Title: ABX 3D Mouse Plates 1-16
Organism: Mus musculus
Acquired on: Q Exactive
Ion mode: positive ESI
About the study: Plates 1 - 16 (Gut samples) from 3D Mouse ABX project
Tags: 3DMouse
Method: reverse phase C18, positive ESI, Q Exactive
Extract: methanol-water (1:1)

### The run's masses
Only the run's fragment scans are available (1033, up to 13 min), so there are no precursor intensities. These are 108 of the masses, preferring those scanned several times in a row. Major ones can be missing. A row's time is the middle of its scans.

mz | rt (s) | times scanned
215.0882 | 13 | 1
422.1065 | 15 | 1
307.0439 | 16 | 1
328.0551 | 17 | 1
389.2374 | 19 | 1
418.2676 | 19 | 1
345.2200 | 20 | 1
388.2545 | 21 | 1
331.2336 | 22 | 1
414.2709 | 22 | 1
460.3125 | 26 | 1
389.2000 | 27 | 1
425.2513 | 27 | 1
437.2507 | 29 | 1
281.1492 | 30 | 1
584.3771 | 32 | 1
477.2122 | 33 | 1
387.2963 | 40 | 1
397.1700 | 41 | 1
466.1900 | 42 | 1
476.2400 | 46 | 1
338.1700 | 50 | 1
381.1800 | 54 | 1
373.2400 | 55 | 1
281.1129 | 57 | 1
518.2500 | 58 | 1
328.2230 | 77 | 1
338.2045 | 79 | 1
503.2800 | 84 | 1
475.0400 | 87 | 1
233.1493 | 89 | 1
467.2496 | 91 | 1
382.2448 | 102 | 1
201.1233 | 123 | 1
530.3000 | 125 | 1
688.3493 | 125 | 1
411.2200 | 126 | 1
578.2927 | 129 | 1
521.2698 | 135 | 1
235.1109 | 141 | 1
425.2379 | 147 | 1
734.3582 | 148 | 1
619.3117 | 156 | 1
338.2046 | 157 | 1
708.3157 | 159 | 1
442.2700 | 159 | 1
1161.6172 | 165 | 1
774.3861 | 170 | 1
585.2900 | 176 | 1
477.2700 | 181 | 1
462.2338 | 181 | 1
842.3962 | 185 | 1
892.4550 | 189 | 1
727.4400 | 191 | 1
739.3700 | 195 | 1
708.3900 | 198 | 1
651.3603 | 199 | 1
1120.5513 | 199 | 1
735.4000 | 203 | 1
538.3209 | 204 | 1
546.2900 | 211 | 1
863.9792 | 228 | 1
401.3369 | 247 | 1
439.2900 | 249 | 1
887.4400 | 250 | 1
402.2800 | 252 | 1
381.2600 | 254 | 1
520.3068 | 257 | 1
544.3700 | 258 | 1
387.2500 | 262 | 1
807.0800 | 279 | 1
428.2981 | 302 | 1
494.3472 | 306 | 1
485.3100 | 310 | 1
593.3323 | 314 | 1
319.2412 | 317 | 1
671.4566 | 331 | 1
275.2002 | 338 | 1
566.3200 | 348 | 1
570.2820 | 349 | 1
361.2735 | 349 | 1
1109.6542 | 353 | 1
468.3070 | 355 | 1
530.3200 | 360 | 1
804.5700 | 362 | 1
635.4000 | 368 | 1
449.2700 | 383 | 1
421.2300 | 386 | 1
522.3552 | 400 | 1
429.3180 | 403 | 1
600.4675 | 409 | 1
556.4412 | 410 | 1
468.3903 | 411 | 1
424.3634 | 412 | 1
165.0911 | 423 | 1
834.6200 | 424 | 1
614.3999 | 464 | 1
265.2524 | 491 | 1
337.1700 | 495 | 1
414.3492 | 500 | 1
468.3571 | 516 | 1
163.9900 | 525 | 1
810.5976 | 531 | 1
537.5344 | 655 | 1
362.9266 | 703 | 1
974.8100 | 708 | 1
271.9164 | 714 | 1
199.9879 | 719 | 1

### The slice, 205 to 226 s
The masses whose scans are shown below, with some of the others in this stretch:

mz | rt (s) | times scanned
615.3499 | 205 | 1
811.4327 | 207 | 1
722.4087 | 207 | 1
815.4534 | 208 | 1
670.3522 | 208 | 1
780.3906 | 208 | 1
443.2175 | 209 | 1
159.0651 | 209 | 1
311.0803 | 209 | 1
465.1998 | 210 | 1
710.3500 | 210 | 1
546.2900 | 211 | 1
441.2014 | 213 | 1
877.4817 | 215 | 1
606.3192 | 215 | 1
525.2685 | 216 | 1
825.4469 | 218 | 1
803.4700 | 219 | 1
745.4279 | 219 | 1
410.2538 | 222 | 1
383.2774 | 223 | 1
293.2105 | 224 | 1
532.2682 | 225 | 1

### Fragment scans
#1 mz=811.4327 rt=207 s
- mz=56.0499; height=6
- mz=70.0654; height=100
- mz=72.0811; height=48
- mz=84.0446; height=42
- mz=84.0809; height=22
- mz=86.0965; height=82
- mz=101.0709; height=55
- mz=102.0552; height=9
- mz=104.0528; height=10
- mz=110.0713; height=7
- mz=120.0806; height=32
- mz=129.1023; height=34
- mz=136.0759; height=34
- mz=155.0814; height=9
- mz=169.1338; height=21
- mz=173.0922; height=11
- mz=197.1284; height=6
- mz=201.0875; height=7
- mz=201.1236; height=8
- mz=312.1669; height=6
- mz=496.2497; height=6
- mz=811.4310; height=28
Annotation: C38H60N8NaO10+; most likely C38H60N8O10 as [M+Na]+. No structure assigned. (p = 0.88). Likely class: Polypeptides. Another ion of the same compound would help confirm this.
Annotated peaks: 56.0499 C3H6N+; 70.0654 C4H8N+; 72.0811 C4H10N+; 84.0446 C4H6NO+; 84.0809 C5H10N+; 86.0965 C5H12N+; 101.0709 C4H9N2O+; 102.0552 C4H8NO2+; 110.0713 C5H8N3+; 120.0806 C8H10N+; 136.0759 C8H10NO+; 155.0814 C7H11N2O2+; 169.1338 C9H17N2O+; 173.0922 C7H13N2O3+; 197.1284 C10H17N2O2+; 201.1236 C9H17N2O3+; 811.4310 C38H60N8NaO10+ precursor

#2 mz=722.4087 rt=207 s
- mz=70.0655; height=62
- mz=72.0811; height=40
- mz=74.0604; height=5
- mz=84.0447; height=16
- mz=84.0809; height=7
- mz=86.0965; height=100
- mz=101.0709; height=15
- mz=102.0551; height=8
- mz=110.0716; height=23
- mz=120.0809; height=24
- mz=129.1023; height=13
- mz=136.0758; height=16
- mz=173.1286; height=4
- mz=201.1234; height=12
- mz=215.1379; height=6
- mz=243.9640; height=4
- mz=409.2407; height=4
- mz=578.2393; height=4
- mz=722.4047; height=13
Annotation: Ion formula probably C34H56N7O10+. Another ion of the same compound would help confirm this. (p = 0.58).
Annotated peaks: 70.0655 C4H8N+; 72.0811 C4H10N+; 74.0604 C3H8NO+; 84.0447 C4H6NO+; 84.0809 C5H10N+; 86.0965 C5H12N+; 101.0709 C4H9N2O+; 102.0551 C4H8NO2+; 110.0716 C5H8N3+; 120.0809 C8H10N+; 136.0758 C8H10NO+; 173.1286 C8H17N2O2+; 201.1234 C9H17N2O3+; 409.2407 C15H33N6O7+; 722.4047 C34H56N7O10+ precursor

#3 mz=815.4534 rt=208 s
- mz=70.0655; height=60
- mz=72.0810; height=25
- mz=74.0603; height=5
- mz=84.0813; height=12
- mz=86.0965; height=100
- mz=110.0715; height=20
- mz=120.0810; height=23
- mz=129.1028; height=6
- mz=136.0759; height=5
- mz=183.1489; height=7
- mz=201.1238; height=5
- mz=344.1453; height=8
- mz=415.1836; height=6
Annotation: By mass alone: 120.0810 C8H10N+, 110.0715 C5H8N3+, 86.0965 C5H12N+, 84.0813 C5H10N+, 72.0810 C4H10N+, 70.0655 C4H8N+.

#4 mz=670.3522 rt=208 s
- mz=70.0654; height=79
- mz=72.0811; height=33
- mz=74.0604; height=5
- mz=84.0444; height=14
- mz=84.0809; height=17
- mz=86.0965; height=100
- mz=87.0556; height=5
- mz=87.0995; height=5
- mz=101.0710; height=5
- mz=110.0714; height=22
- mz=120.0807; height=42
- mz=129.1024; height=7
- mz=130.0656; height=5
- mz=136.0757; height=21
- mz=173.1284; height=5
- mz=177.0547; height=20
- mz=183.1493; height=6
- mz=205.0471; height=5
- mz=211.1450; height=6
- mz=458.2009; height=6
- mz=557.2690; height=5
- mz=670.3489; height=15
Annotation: By mass alone: 136.0757 C8H10NO+, 120.0807 C8H10N+, 110.0714 C5H8N3+, 87.0556 C3H7N2O+, 86.0965 C5H12N+, 84.0809 C5H10N+, 84.0444 C4H6NO+, 72.0811 C4H10N+, 70.0654 C4H8N+.

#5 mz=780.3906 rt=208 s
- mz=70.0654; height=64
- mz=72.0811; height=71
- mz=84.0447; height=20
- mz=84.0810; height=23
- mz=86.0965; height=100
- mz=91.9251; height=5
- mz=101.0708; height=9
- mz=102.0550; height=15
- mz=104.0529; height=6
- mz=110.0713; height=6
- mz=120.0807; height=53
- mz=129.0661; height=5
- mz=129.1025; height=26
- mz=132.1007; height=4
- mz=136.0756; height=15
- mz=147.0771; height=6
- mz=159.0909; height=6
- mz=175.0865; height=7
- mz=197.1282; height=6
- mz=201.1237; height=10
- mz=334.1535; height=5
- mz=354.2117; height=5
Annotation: By mass alone: 136.0756 C8H10NO+, 120.0807 C8H10N+, 110.0713 C5H8N3+, 102.0550 C4H8NO2+, 101.0708 C4H9N2O+, 86.0965 C5H12N+, 84.0810 C5H10N+, 84.0447 C4H6NO+, 72.0811 C4H10N+, 70.0654 C4H8N+.

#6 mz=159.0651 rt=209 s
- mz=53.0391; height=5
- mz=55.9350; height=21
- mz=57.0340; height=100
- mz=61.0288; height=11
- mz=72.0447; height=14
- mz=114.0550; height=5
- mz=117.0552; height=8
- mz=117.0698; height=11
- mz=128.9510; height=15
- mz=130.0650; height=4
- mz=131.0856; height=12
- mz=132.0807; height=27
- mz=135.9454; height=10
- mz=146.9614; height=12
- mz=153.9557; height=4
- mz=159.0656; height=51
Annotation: C7H11O4+; most likely C7H10O4 as [M+H]+. No structure assigned.

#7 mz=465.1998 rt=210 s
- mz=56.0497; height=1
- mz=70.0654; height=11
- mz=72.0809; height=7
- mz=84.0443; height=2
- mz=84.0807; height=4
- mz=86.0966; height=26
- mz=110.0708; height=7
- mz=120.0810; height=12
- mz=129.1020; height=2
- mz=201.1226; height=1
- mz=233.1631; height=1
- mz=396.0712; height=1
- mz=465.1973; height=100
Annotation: C24H30N2NaO6+; most likely C24H30N2O6 as [M+Na]+. No structure assigned. (p = 0.86). Likely class: Cinnamic acids and derivatives. Another ion of the same compound would help confirm this.
Annotated peaks: 56.0497 C3H6N+; 70.0654 C4H8N+; 72.0809 C4H10N+; 84.0443 C4H6NO+; 84.0807 C5H10N+; 86.0966 C5H12N+; 120.0810 C8H10N+; 201.1226 C9H17N2O3+; 233.1631 C12H22N2NaO+; 465.1973 C24H30N2NaO6+ precursor

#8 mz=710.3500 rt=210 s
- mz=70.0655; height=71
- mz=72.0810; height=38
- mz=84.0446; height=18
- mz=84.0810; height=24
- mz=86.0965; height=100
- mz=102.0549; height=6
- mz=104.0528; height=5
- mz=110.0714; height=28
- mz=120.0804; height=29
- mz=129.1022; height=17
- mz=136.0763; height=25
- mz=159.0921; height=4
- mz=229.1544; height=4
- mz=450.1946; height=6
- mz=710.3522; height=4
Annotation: By mass alone: 136.0763 C8H10NO+, 120.0804 C8H10N+, 110.0714 C5H8N3+, 102.0549 C4H8NO2+, 86.0965 C5H12N+, 84.0810 C5H10N+, 84.0446 C4H6NO+, 72.0810 C4H10N+, 70.0655 C4H8N+.

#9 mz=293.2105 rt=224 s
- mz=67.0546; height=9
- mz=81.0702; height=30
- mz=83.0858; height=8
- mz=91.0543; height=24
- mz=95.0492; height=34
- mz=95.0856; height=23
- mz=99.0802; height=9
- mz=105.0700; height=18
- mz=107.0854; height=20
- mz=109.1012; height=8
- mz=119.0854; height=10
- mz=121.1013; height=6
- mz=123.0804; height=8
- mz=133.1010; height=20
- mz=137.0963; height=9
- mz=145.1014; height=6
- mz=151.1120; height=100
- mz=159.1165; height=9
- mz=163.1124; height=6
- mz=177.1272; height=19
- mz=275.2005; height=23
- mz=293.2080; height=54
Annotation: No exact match. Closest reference: FA 18:3;O ([M+H]+ 295.2268), shifted by -2.0157 (-H2). (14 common, 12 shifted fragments) So [M+H]+ of C18H28O3. Treat the relationship as a lead only.
Annotated peaks: 67.0546 C5H7+; 81.0702 C6H9+; 83.0858 C6H11+; 91.0543 C7H7+; 95.0492 C6H7O+ (C12H22O2 lost); 95.0856 C7H11+ (C11H18O3 lost); 99.0802 C6H11O+ (C12H18O2 lost); 105.0700 C8H9+ (C10H20O3 lost); 107.0854 C8H11+ (C10H18O3 lost); 109.1012 C8H13+ (C10H16O3 lost); 119.0854 C9H11+ (C9H18O3 lost); 121.1013 C9H13+ (C9H16O3 lost); 123.0804 C8H11O+ (C10H18O2 lost); 133.1010 C10H13+ (C8H16O3 lost); 145.1014 C11H13+ (C7H16O3 lost); 151.1120 C10H15O+ (C8H14O2 lost); 159.1165 C12H15+ (C6H14O3 lost); 163.1124 C11H15O+ (C7H14O2 lost); 177.1272 C12H17O+ (C6H12O2 lost); 275.2005 C18H27O2+ (H2O lost); 293.2080 C18H29O3+ precursor

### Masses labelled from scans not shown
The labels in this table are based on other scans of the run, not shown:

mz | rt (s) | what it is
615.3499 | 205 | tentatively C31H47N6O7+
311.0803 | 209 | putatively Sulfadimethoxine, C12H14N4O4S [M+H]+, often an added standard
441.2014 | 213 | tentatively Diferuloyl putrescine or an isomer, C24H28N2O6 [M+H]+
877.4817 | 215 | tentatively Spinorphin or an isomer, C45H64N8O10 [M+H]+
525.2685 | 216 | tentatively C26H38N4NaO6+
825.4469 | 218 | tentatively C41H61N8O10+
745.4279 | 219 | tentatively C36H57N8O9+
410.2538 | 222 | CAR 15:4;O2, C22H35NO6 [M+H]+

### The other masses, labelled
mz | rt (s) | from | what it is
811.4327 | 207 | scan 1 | probably C38H60N8O10 [M+Na]+
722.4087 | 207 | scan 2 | tentatively C34H56N7O10+
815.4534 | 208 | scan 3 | unlabelled
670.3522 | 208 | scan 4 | unlabelled
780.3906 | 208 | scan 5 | unlabelled
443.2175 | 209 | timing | probably [M+H]+ of the molecule that gives 465.1998 (C24H30N2O6)
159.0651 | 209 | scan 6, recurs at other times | probably C7H10O4 [M+H]+ (perhaps background, or a peak's tail)
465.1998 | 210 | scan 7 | probably C24H30N2O6 [M+Na]+
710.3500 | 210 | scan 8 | unlabelled
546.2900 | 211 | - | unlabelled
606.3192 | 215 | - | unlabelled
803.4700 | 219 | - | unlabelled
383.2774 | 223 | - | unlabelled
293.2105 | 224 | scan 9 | probably C18H28O3 [M+H]+
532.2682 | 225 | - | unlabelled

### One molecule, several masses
- At 210 s, 2 masses probably come from one molecule, C24H30N2O6: 465.1998 [M+Na]+ and 443.2175 [M+H]+.